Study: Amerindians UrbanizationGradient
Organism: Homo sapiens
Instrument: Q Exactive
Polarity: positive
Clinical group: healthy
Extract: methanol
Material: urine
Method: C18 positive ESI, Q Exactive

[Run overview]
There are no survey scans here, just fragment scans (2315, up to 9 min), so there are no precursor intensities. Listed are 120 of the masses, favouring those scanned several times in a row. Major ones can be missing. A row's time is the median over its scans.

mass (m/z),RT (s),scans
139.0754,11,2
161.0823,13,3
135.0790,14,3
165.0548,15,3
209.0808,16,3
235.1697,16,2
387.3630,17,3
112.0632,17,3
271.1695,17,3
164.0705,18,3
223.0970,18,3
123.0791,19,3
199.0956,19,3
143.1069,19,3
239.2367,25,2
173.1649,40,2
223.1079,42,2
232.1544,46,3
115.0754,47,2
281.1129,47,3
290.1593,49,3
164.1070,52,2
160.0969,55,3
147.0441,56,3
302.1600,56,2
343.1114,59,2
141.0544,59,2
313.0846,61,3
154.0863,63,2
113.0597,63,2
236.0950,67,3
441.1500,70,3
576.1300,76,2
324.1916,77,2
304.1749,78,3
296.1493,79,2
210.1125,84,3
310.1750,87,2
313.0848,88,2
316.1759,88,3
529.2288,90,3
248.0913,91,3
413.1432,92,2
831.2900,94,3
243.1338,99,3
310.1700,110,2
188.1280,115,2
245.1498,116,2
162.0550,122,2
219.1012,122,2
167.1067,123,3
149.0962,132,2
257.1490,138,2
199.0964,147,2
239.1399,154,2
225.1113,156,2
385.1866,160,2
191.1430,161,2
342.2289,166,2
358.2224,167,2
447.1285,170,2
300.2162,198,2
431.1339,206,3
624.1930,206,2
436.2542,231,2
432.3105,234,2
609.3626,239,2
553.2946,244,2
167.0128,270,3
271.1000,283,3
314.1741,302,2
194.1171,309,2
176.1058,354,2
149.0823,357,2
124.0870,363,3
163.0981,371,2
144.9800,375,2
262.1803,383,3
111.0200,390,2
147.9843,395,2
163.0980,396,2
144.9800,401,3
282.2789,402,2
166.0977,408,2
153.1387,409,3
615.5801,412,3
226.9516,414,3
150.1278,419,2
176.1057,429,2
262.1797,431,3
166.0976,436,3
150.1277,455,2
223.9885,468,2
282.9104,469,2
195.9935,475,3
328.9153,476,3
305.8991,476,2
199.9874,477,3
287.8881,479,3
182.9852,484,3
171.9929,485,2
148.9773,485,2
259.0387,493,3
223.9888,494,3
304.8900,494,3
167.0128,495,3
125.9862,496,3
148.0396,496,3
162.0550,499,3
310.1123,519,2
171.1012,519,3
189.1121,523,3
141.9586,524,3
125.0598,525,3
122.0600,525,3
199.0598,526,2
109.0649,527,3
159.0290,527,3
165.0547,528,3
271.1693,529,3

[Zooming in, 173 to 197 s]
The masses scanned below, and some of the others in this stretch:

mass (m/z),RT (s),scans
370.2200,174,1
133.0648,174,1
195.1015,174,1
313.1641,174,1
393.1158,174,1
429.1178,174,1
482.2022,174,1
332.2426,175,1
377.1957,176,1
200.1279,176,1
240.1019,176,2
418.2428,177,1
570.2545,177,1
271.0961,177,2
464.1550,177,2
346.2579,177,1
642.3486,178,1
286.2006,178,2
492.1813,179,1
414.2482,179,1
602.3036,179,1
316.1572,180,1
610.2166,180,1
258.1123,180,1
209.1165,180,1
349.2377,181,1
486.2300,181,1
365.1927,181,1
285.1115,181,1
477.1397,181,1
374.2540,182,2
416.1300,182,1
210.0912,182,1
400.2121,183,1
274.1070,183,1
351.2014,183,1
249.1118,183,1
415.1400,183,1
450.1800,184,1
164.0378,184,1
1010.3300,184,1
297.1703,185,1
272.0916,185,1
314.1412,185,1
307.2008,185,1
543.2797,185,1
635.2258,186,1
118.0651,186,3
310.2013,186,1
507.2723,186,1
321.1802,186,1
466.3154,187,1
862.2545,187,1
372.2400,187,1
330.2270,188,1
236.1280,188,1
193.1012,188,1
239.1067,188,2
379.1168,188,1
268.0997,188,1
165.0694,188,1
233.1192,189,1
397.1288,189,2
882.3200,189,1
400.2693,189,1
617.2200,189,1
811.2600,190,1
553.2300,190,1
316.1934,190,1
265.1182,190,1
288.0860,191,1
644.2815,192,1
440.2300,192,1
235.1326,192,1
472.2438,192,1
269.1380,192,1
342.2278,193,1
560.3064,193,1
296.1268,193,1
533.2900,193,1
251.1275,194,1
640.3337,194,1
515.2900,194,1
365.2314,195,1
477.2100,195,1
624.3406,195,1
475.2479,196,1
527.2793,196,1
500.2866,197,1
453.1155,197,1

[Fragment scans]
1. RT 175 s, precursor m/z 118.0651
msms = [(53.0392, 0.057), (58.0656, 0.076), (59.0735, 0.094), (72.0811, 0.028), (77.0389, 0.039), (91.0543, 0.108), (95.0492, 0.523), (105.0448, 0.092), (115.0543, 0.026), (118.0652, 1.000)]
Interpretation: Composition C8H8N+; not identified further.

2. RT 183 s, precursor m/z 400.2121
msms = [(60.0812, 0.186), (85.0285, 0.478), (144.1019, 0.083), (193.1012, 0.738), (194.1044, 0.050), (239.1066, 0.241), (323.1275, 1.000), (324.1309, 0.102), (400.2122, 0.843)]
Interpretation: Formula only (level 4): C23H29NO5, [M+H]+.
Annotated peaks:
- m/z 400.2122 precursor
- m/z 323.1275 C20H19O4+
- m/z 239.1066 C16H15O2+ loss of C7H15NO3
- m/z 193.1012 C15H13+
- m/z 144.1019 C7H14NO2+
- m/z 85.0285 C4H5O2+
- m/z 60.0812 C3H10N+

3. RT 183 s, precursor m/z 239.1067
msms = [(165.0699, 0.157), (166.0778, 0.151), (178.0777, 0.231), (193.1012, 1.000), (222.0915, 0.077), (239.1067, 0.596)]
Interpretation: Composition C16H15O2+; not identified further. Confidence 1.00. Likely class: Fluorenes.
Annotated peaks:
- m/z 239.1067 precursor
- m/z 193.1012 C15H13+ loss of CH2O2
- m/z 178.0777 C14H10+•
- m/z 166.0778 C13H10+•
- m/z 165.0699 C13H9+ loss of C3H6O2

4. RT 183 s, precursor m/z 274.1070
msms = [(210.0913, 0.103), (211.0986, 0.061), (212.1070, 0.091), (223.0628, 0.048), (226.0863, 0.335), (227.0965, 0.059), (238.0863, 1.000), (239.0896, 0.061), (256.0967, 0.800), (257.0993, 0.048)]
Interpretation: C15H16NO4+; most likely C15H15NO4 as [M+H]+. No structure assigned. Confidence 0.98.
Chance of each structure for C15H15NO4 [M+H]+:
- 7% Cc1c(CO)cccc1Nc1cc(O)ccc1C(=O)O (in silico)
- 5% Cc1c(CO)cccc1Nc1c(O)cccc1C(=O)O (in silico)
- 88% something else
Annotated peaks:
- m/z 256.0967 C15H14NO3+ loss of H2O
- m/z 238.0863 C15H12NO2+ loss of 2 H2O
- m/z 226.0863 C14H12NO2+ loss of CH4O2
- m/z 212.1070 C14H14NO+ loss of CH2O3
- m/z 210.0913 C14H12NO+ loss of CH2O2 + H2O

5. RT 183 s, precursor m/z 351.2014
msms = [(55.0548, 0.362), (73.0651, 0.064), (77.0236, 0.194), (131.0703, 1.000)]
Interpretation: Best ion formula, uncertain: C16H31O8+. Confidence 0.71.
Chance of each structure for C16H30O8 [M+H]+:
- 22% CCC(COCC(CC)OCC(CC)OCC(=O)O)OCC(=O)O
- 78% something else
Annotated peaks:
- m/z 131.0703 C6H11O3+
- m/z 77.0236 C2H5O3+
- m/z 73.0651 C4H9O+
- m/z 55.0548 C4H7+

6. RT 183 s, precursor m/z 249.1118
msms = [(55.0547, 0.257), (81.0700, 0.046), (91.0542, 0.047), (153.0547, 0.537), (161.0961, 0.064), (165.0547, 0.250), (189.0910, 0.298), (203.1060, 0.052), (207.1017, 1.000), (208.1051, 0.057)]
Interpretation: Composition C14H17O4+; not identified further. Confidence 1.00.
Annotated peaks:
- m/z 207.1017 C12H15O3+ loss of C2H2O
- m/z 203.1060 C13H15O2+ loss of CH2O2
- m/z 189.0910 C12H13O2+ loss of C2H4O2
- m/z 165.0547 C9H9O3+ loss of C5H8O
- m/z 161.0961 C11H13O+ loss of C3H4O3
- m/z 153.0547 C8H9O3+ loss of C6H8O
- m/z 91.0542 C7H7+ loss of C7H10O4
- m/z 81.0700 C6H9+ loss of C8H8O4
- m/z 55.0547 C4H7+ loss of C10H10O4

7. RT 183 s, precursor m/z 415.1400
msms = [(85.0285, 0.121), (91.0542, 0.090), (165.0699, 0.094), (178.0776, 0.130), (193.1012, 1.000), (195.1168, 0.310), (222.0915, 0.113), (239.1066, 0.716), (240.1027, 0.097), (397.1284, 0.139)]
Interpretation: Composition C22H23O8+; not identified further. Confidence 0.99. Likely class: Organooxygen compounds.
Annotated peaks:
- m/z 397.1284 C22H21O7+ loss of H2O
- m/z 239.1066 C16H15O2+ loss of C6H8O6
- m/z 195.1168 C15H15+
- m/z 193.1012 C15H13+
- m/z 178.0776 C14H10+•
- m/z 165.0699 C13H9+
- m/z 91.0542 C7H7+
- m/z 85.0285 C4H5O2+

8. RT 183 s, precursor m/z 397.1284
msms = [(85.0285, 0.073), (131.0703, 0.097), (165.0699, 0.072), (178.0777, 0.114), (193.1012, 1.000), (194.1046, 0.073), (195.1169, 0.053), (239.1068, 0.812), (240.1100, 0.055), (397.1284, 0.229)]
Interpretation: Composition C22H21O7+; not identified further. Another ion of the same compound would help confirm this. Confidence 0.96.
Annotated peaks:
- m/z 397.1284 precursor
- m/z 239.1068 C16H15O2+ loss of C6H6O5
- m/z 195.1169 C15H15+
- m/z 193.1012 C15H13+
- m/z 178.0777 C14H10+•
- m/z 165.0699 C13H9+
- m/z 131.0703 C6H11O3+
- m/z 85.0285 C4H5O2+

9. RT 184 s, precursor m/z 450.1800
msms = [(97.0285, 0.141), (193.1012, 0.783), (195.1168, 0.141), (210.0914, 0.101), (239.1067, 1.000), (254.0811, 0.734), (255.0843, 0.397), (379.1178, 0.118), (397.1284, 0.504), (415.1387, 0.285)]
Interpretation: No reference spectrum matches. No confident formula. By mass alone: 97.0285 C5H5O2+.

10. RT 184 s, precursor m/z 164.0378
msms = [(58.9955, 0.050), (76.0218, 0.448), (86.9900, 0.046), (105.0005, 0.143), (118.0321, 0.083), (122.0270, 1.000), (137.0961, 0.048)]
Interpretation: Putatively N-acetyl-l-cysteine (C5H9NO3S, [M+H]+): CC(=O)NC(CS)C(=O)O. Class: Carboxylic acids and derivatives.
Annotated peaks:
- m/z 122.0270 C3H8NO2S+ loss of C2H2O
- m/z 118.0321 C4H8NOS+ loss of CH2O2
- m/z 105.0005 C3H5O2S+ loss of C2H5NO
- m/z 86.9900 C3H3OS+ loss of C2H7NO2
- m/z 76.0218 C2H6NS+ loss of C3H4O3
- m/z 58.9955 C2H3S+ loss of C3H7NO3

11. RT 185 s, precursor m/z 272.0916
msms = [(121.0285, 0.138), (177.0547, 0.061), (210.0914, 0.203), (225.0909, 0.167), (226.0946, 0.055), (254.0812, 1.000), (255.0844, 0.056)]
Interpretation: C15H14NO4+; most likely C15H13NO4 as [M+H]+. No structure assigned. Confidence 0.99. Likely class: Benzene and substituted derivatives.
Chance of each structure for C15H13NO4 [M+H]+:
- 42% 3-(2-carboxyanilino)-2-methylbenzoic acid, Cc1c(Nc2ccccc2C(=O)O)cccc1C(=O)O
- 58% something else
Annotated peaks:
- m/z 254.0812 C15H12NO3+ loss of H2O
- m/z 210.0914 C14H12NO+ loss of CH2O3
- m/z 177.0547 C10H9O3+ loss of C5H5NO
- m/z 121.0285 C7H5O2+ loss of C8H9NO2

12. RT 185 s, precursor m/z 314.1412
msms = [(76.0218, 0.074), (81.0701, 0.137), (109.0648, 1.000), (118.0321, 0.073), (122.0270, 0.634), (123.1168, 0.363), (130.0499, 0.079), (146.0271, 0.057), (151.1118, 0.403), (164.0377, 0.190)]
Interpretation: C15H24NO4S+; most likely C15H23NO4S as [M+H]+. No structure assigned. Confidence 0.91. Likely class: Carboxylic acids and derivatives.
Annotated peaks:
- m/z 164.0377 C5H10NO3S+ loss of C10H14O
- m/z 151.1118 C10H15O+ loss of C5H9NO3S
- m/z 146.0271 C5H8NO2S+ loss of C10H16O2
- m/z 130.0499 C5H8NO3+ loss of C10H16OS
- m/z 123.1168 C9H15+ loss of C6H9NO4S
- m/z 122.0270 C3H8NO2S+ loss of C12H16O2
- m/z 118.0321 C4H8NOS+ loss of C11H16O3
- m/z 109.0648 C7H9O+
- m/z 81.0701 C6H9+
- m/z 76.0218 C2H6NS+

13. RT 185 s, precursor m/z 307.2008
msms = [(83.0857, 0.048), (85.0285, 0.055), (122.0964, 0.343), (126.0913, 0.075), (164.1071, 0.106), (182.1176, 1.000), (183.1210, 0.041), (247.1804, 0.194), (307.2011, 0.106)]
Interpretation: Best ion formula, uncertain: C17H27N2O3+. Confidence 0.51.
Annotated peaks:
- m/z 307.2011 precursor
- m/z 247.1804 C15H23N2O+ loss of C2H4O2
- m/z 182.1176 C10H16NO2+ loss of C7H11NO
- m/z 164.1071 C10H14NO+ loss of C7H13NO2
- m/z 126.0913 C7H12NO+ loss of C10H15NO2
- m/z 122.0964 C8H12N+ loss of C9H15NO3
- m/z 85.0285 C4H5O2+
- m/z 83.0857 C6H11+

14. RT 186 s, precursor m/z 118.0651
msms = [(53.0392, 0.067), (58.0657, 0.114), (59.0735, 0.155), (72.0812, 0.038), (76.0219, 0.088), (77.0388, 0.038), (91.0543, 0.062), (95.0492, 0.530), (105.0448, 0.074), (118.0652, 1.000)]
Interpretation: Composition C8H8N+; not identified further.

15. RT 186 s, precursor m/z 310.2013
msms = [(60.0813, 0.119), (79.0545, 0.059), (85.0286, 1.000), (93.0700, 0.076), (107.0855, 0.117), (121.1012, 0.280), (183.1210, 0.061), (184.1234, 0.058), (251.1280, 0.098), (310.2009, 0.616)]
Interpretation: Lipid: CAR 10:3 (C17H27NO4, [M+H]+). The chain is known only by its carbons and double bonds.
Annotated peaks:
- m/z 310.2009 precursor
- m/z 251.1280 C14H19O4+ loss of C3H9N
- m/z 121.1012 C9H13+ loss of C8H15NO4
- m/z 107.0855 C8H11+
- m/z 93.0700 C7H9+
- m/z 85.0286 C4H5O2+
- m/z 79.0545 C6H7+
- m/z 60.0813 C3H10N+

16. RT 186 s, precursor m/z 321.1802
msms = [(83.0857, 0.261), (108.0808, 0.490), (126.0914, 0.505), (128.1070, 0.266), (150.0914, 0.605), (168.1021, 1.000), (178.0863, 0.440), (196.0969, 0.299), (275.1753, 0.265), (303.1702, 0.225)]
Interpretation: C17H25N2O4+; most likely C17H24N2O4 as [M+H]+. No structure assigned. Confidence 0.89.
Annotated peaks:
- m/z 303.1702 C17H23N2O3+ loss of H2O
- m/z 275.1753 C16H23N2O2+ loss of CH2O2
- m/z 196.0969 C10H14NO3+ loss of C7H11NO
- m/z 178.0863 C10H12NO2+ loss of C7H13NO2
- m/z 168.1021 C9H14NO2+ loss of C8H11NO2
- m/z 150.0914 C9H12NO+ loss of C8H13NO3
- m/z 128.1070 C7H14NO+ loss of C10H11NO3
- m/z 126.0914 C7H12NO+ loss of C10H13NO3
- m/z 108.0808 C7H10N+
- m/z 83.0857 C6H11+

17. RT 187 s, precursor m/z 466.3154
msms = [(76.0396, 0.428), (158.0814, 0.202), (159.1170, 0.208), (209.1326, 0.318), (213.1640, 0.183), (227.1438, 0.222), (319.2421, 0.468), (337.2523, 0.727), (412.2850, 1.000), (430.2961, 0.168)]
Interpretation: glycocholic acid, C26H43NO6, [M+H]+, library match (level 2). SMILES CC(CCC(=O)NCC(=O)O)C1CCC2C3C(O)CC4CC(O)CCC4(C)C3CC(O)C12C. Class: Steroids and steroid derivatives.
Annotated peaks:
- m/z 430.2961 C26H40NO4+ loss of 2 H2O
- m/z 412.2850 C26H38NO3+ loss of 3 H2O
- m/z 337.2523 C24H33O+
- m/z 319.2421 C24H31+
- m/z 227.1438 C16H19O+
- m/z 213.1640 C16H21+
- m/z 209.1326 C16H17+
- m/z 159.1170 C12H15+
- m/z 158.0814 C7H12NO3+ (piece *C(C)CCC(=O)NCC(=O)O)
- m/z 76.0396 C2H6NO2+

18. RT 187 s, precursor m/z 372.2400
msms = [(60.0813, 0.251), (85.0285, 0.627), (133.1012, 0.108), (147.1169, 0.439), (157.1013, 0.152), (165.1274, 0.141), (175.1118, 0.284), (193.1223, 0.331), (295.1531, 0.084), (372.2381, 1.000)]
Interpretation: Fragments are those of a acylcarnitine. Mass fits CAR 12:2;O2, C19H33NO6, as [M+H]+.
Annotated peaks:
- m/z 372.2381 precursor
- m/z 295.1531 C16H23O5+
- m/z 193.1223 C12H17O2+ loss of C7H17NO4
- m/z 175.1118 C12H15O+
- m/z 165.1274 C11H17O+
- m/z 157.1013 C12H13+
- m/z 147.1169 C11H15+
- m/z 133.1012 C10H13+
- m/z 85.0285 C4H5O2+
- m/z 60.0813 C3H10N+

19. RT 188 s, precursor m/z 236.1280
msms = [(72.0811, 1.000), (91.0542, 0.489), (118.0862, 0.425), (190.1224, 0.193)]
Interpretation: Level 2: C13H17NO3 | [M+H]+ | CC(C)C(NC(=O)Cc1ccccc1)C(=O)O.
Annotated peaks:
- m/z 190.1224 C12H16NO+ loss of CH2O2
- m/z 118.0862 C5H12NO2+ (piece *NC(C(=O)O)C(C)C)
- m/z 91.0542 C7H7+ benzyl/tropylium
- m/z 72.0811 C4H10N+ valine immonium

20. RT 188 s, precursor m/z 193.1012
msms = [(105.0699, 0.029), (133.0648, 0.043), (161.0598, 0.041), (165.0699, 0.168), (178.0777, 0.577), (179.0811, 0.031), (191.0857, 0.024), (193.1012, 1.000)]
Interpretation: Composition C15H13+; not identified further. Confidence 0.96.
Annotated peaks:
- m/z 193.1012 precursor
- m/z 178.0777 C14H10+•
- m/z 165.0699 C13H9+ loss of C2H4
- m/z 105.0699 C8H9+ loss of C7H4

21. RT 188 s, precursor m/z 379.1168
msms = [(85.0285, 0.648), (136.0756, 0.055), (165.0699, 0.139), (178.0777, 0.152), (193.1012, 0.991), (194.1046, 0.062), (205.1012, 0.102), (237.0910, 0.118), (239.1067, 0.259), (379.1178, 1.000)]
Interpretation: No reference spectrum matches. Tentative formulas, best first: C14H23N2O8S+ 0.84; C17H20ClN4O4+ 0.08. The first would be C14H22N2O8S as [M+H]+. Assuming C14H23N2O8S+: fragments: 239.1067 C8H19N2O4S+, 237.0910 C8H17N2O4S+, 205.1012 C8H17N2O2S+, 193.1012 C7H17N2O2S+, 136.0756 C8H10NO+, 85.0285 C4H5O2+.

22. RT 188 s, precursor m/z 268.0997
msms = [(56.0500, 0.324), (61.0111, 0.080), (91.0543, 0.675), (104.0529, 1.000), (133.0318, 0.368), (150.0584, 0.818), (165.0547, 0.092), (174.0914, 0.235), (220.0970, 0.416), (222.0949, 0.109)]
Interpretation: Level 2: C13H17NO3S | [M+H]+ | CSCCC(NC(=O)Cc1ccccc1)C(=O)O.
Annotated peaks:
- m/z 222.0949 C12H16NOS+ loss of CH2O2
- m/z 220.0970 C12H14NO3+ loss of CH4S
- m/z 174.0914 C11H12NO+ loss of C2H6O2S
- m/z 150.0584 C5H12NO2S+ (piece *NC(CCSC)C(=O)O)
- m/z 133.0318 C5H9O2S+ (piece *C(CCSC)C(=O)O)
- m/z 104.0529 C4H10NS+ loss of C9H8O3
- m/z 91.0543 C7H7+ benzyl/tropylium
- m/z 61.0111 C2H5S+
- m/z 56.0500 C3H6N+

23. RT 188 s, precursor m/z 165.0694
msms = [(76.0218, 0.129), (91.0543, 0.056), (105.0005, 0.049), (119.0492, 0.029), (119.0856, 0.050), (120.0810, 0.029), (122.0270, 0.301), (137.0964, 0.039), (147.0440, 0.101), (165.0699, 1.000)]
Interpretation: Best ion formula, uncertain: C13H9+. May be an in-source fragment.

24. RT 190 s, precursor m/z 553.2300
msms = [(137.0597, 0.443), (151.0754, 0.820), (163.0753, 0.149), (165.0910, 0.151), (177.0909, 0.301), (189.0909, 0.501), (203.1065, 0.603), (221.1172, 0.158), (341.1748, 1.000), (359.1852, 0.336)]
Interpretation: C27H37O12+; most likely C27H36O12 as [M+H]+. No structure assigned. Confidence 0.99.
Annotated peaks:
- m/z 359.1852 C21H27O5+ loss of C6H10O7
- m/z 341.1748 C21H25O4+
- m/z 221.1172 C13H17O3+
- m/z 203.1065 C13H15O2+
- m/z 189.0909 C12H13O2+
- m/z 177.0909 C11H13O2+
- m/z 165.0910 C10H13O2+
- m/z 163.0753 C10H11O2+
- m/z 151.0754 C9H11O2+
- m/z 137.0597 C8H9O2+

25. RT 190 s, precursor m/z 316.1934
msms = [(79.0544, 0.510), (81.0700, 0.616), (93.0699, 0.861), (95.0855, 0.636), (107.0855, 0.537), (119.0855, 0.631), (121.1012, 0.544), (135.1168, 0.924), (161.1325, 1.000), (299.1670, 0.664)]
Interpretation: Composition C16H30NO3S+; not identified further. Confidence 0.99.
Annotated peaks:
- m/z 299.1670 C16H27O3S+ loss of NH3
- m/z 161.1325 C12H17+
- m/z 135.1168 C10H15+ loss of C6H15NO3S
- m/z 121.1012 C9H13+ loss of C7H17NO3S
- m/z 119.0855 C9H11+
- m/z 107.0855 C8H11+
- m/z 95.0855 C7H11+
- m/z 93.0699 C7H9+
- m/z 81.0700 C6H9+
- m/z 79.0544 C6H7+

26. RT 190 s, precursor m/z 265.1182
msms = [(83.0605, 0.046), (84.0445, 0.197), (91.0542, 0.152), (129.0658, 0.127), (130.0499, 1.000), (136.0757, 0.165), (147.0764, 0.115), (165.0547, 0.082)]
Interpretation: [M+H]+ of Phenylacetylglutamine (C13H16N2O4); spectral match. NC(=O)CCC(NC(=O)Cc1ccccc1)C(=O)O. Belongs to Organic acids and derivatives > Carboxylic acids and derivatives.
Annotated peaks:
- m/z 147.0764 C5H11N2O3+ (piece *NC(CCC(N)=O)C(=O)O)
- m/z 136.0757 C8H10NO+ (piece *NC(=O)Cc1ccccc1)
- m/z 130.0499 C5H8NO3+ (piece *C(CCC(N)=O)C(=O)O)
- m/z 129.0658 C5H9N2O2+ loss of C8H8O2
- m/z 91.0542 C7H7+ benzyl/tropylium
- m/z 84.0445 C4H6NO+ loss of C9H11NO3
- m/z 83.0605 C4H7N2+ loss of C9H10O4

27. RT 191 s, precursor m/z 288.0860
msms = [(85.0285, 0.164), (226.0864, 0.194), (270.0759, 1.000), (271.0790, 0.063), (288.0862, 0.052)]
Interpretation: C15H14NO5+; most likely C15H13NO5 as [M+H]+. No structure assigned. Confidence 0.77.
Annotated peaks:
- m/z 288.0862 precursor
- m/z 270.0759 C15H12NO4+ loss of H2O
- m/z 226.0864 C14H12NO2+ loss of CH2O3
- m/z 85.0285 C4H5O2+

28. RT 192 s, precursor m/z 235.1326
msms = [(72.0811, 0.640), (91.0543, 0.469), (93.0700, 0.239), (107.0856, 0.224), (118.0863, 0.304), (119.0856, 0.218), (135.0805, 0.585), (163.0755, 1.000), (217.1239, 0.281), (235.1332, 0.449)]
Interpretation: Composition C14H19O3+; not identified further. Confidence 1.00.
Annotated peaks:
- m/z 235.1332 precursor
- m/z 163.0755 C10H11O2+ loss of C4H8O
- m/z 135.0805 C9H11O+ loss of C5H8O2
- m/z 119.0856 C9H11+ loss of C5H8O3
- m/z 107.0856 C8H11+ loss of C6H8O3
- m/z 93.0700 C7H9+ loss of C7H10O3
- m/z 91.0543 C7H7+ loss of C7H12O3

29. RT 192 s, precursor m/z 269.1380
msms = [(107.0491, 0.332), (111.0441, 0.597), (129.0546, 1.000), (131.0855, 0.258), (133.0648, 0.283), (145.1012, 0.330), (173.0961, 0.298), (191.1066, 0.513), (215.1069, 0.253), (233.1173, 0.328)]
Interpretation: C14H21O5+; most likely C14H20O5 as [M+H]+. No structure assigned. Confidence 0.81.
Annotated peaks:
- m/z 233.1173 C14H17O3+ loss of 2 H2O
- m/z 215.1069 C14H15O2+ loss of 3 H2O
- m/z 191.1066 C12H15O2+ loss of C2H6O3
- m/z 173.0961 C12H13O+
- m/z 145.1012 C11H13+ loss of C3H8O5
- m/z 133.0648 C9H9O+ loss of C5H12O4
- m/z 131.0855 C10H11+ loss of C4H10O5
- m/z 129.0546 C6H9O3+ loss of C8H12O2
- m/z 111.0441 C6H7O2+ loss of C8H14O3
- m/z 107.0491 C7H7O+ loss of C7H14O4

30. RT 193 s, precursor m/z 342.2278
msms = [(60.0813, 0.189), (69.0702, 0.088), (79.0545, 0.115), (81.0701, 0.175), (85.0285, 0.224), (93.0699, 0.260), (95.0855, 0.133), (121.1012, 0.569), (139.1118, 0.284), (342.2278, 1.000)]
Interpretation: Composition C18H32NO5+; not identified further. Another ion of the same compound would help confirm this. Confidence 0.91.
Annotated peaks:
- m/z 342.2278 precursor
- m/z 139.1118 C9H15O+
- m/z 121.1012 C9H13+
- m/z 95.0855 C7H11+
- m/z 93.0699 C7H9+
- m/z 85.0285 C4H5O2+
- m/z 81.0701 C6H9+
- m/z 79.0545 C6H7+
- m/z 69.0702 C5H9+
- m/z 60.0813 C3H10N+

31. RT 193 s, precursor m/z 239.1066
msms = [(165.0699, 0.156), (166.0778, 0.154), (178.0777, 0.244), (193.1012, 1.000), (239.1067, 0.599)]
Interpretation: Composition C16H15O2+; not identified further. Confidence 1.00. Likely class: Fluorenes.
Annotated peaks:
- m/z 239.1067 precursor
- m/z 193.1012 C15H13+ loss of CH2O2
- m/z 178.0777 C14H10+•
- m/z 166.0778 C13H10+•
- m/z 165.0699 C13H9+ loss of C3H6O2

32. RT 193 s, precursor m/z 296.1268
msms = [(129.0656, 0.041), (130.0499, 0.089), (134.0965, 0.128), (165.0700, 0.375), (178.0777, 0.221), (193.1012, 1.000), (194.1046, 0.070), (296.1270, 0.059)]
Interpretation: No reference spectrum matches. Tentative formulas, best first: C10H22N3O5S+ 0.55; C18H18NO3+ 0.26. The first would be C10H21N3O5S as [M+H]+. Assuming C10H22N3O5S+: assigned product ions: 193.1012 C7H17N2O2S+, 165.0700 C5H13N2O2S+, 134.0965 C9H12N+, 130.0499 C5H8NO3+, 129.0656 C5H9N2O2+.

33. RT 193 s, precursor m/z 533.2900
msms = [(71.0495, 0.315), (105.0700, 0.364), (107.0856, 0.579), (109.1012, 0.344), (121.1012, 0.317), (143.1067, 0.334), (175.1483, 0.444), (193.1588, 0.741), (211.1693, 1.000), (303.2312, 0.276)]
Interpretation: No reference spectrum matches. Tentative formulas, best first: C33H41O6+ 0.72. Assuming C33H41O6+: peaks explained: 303.2312 C20H31O2+, 211.1693 C13H23O2+, 193.1588 C13H21O+, 175.1483 C13H19+, 143.1067 C8H15O2+, 121.1012 C9H13+, 109.1012 C8H13+, 107.0856 C8H11+, 105.0700 C8H9+, 71.0495 C4H7O+.

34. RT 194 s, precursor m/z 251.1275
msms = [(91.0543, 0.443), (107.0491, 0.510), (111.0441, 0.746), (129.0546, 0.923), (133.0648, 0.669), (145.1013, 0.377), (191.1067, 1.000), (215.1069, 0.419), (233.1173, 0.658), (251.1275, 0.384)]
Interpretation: Composition C14H19O4+; not identified further. Confidence 0.99.
Annotated peaks:
- m/z 251.1275 precursor
- m/z 233.1173 C14H17O3+ loss of H2O
- m/z 215.1069 C14H15O2+ loss of 2 H2O
- m/z 191.1067 C12H15O2+ loss of C2H4O2
- m/z 145.1013 C11H13+ loss of C3H6O4
- m/z 133.0648 C9H9O+ loss of C5H10O3
- m/z 129.0546 C6H9O3+ loss of C8H10O
- m/z 111.0441 C6H7O2+ loss of C8H12O2
- m/z 107.0491 C7H7O+ loss of C7H12O3
- m/z 91.0543 C7H7+ loss of C7H12O4

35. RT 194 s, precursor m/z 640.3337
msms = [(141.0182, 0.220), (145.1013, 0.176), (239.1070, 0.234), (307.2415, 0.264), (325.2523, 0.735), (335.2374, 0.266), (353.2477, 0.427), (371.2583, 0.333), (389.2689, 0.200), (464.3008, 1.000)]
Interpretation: C32H50NO12+; most likely C32H49NO12 as [M+H]+. No structure assigned. Confidence 0.87. Likely class: Steroids and steroid derivatives.
Annotated peaks:
- m/z 464.3008 C26H42NO6+ loss of C6H8O6
- m/z 389.2689 C24H37O4+
- m/z 371.2583 C24H35O3+
- m/z 353.2477 C24H33O2+
- m/z 335.2374 C24H31O+
- m/z 325.2523 C23H33O+
- m/z 307.2415 C23H31+
- m/z 239.1070 C16H15O2+
- m/z 145.1013 C11H13+
- m/z 141.0182 C6H5O4+

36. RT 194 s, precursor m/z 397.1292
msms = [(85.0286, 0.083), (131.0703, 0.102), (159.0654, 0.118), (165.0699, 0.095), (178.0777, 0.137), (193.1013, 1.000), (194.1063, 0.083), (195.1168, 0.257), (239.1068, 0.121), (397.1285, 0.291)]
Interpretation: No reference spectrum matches. Tentative formulas, best first: C22H21O7+ 0.42. By mass alone: 159.0654 C7H11O4+, 131.0703 C6H11O3+, 85.0286 C4H5O2+.

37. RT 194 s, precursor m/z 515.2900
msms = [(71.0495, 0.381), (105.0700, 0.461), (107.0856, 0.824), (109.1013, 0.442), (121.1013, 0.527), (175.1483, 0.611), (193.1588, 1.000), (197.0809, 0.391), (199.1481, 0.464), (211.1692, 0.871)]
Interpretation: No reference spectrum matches. Tentative formulas, best first: C32H39N2O4+ 0.43. By mass alone: 121.1013 C9H13+, 109.1013 C8H13+, 107.0856 C8H11+, 105.0700 C8H9+, 71.0495 C4H7O+.

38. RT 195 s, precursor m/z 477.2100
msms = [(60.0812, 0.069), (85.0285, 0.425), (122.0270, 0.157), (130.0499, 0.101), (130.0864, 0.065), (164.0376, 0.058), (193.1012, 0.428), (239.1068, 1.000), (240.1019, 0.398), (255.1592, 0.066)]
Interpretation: The ion at 239.1068 would be the monomer if this is a proton-bound dimer. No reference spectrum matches. No confident formula. By mass alone: 130.0864 C6H12NO2+, 130.0499 C5H8NO3+, 85.0285 C4H5O2+, 60.0812 C3H10N+. Commonly read as 85.0285 (the acylcarnitine marker), though other structures fit.

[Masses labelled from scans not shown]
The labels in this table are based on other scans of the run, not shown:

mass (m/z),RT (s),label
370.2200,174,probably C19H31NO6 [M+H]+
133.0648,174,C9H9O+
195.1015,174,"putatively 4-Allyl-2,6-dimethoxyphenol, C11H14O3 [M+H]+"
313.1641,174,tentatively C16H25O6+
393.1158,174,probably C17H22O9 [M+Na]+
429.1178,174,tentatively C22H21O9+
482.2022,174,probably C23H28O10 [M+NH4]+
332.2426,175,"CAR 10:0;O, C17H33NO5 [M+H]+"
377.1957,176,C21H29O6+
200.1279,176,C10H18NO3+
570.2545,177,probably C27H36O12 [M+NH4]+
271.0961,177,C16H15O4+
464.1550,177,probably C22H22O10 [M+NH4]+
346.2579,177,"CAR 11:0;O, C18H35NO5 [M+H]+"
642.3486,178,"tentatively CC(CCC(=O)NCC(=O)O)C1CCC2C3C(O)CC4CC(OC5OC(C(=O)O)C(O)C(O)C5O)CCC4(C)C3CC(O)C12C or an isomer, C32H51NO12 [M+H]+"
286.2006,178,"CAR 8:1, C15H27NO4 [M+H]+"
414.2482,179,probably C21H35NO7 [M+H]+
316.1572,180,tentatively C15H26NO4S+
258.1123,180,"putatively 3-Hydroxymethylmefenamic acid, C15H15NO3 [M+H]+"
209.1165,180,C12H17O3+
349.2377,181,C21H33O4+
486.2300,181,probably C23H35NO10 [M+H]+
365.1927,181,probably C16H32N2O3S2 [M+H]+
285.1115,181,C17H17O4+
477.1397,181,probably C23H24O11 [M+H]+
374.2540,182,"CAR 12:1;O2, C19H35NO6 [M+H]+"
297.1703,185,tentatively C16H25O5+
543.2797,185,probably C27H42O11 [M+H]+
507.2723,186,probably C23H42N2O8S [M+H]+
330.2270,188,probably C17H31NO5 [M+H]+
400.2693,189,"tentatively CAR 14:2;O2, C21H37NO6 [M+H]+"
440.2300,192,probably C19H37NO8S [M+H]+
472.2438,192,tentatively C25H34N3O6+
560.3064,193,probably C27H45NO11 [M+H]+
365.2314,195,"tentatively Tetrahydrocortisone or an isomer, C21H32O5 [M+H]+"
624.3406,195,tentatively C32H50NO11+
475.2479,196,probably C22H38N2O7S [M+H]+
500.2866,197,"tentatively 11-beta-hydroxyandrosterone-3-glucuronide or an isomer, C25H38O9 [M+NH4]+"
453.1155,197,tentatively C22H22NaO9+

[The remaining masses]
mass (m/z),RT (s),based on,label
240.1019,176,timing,probably [M+H-H2O]+ of the molecule that gives 258.1123 (putatively 3-Hydroxymethylmefenamic acid)
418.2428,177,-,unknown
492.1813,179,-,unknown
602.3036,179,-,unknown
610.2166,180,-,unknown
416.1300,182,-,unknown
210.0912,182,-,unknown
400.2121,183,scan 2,probably C23H29NO5 [M+H]+
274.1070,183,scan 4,probably C15H15NO4 [M+H]+
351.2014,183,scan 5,tentatively C16H31O8+
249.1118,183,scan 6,C14H17O4+
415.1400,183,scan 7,C22H23O8+
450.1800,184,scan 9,unknown
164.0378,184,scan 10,"putatively N-acetyl-l-cysteine, C5H9NO3S [M+H]+"
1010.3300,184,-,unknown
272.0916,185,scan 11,probably C15H13NO4 [M+H]+
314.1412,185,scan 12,probably C15H23NO4S [M+H]+
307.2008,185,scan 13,tentatively C17H27N2O3+
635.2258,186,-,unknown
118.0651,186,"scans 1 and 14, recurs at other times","probably C8H8N+ (perhaps background, or a peak's tail)"
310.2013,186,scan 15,"CAR 10:3, C17H27NO4 [M+H]+"
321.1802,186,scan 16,probably C17H24N2O4 [M+H]+
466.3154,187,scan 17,"putatively glycocholic acid, C26H43NO6 [M+H]+"
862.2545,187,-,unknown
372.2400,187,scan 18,"CAR 12:2;O2, C19H33NO6 [M+H]+"
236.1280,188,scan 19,"putatively CC(C)C(NC(=O)Cc1ccccc1)C(=O)O, C13H17NO3 [M+H]+"
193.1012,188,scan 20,C15H13+
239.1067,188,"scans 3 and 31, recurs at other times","C16H15O2+ (perhaps background, or a peak's tail)"
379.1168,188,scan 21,unknown
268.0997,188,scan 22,"putatively CSCCC(NC(=O)Cc1ccccc1)C(=O)O, C13H17NO3S [M+H]+"
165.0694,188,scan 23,tentatively C13H9+
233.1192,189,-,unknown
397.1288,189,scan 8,probably C22H21O7+
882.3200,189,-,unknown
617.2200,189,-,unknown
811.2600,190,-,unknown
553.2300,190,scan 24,probably C27H36O12 [M+H]+
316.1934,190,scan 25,C16H30NO3S+
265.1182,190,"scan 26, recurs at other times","putatively Phenylacetylglutamine, C13H16N2O4 [M+H]+ (perhaps background, or a peak's tail)"
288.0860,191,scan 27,probably C15H13NO5 [M+H]+
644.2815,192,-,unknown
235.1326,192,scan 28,C14H19O3+
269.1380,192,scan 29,probably C14H20O5 [M+H]+
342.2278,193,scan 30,probably C18H32NO5+
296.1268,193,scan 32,unknown
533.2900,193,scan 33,unknown
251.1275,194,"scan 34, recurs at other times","C14H19O4+ (perhaps background, or a peak's tail)"
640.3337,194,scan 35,probably C32H49NO12 [M+H]+
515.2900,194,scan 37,unknown
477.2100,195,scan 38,unknown
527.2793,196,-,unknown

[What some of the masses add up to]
- At 180 s, 2 masses probably come from one molecule, putatively 3-Hydroxymethylmefenamic acid (C15H15NO3): 258.1123 [M+H]+ and 240.1019 [M+H-H2O]+.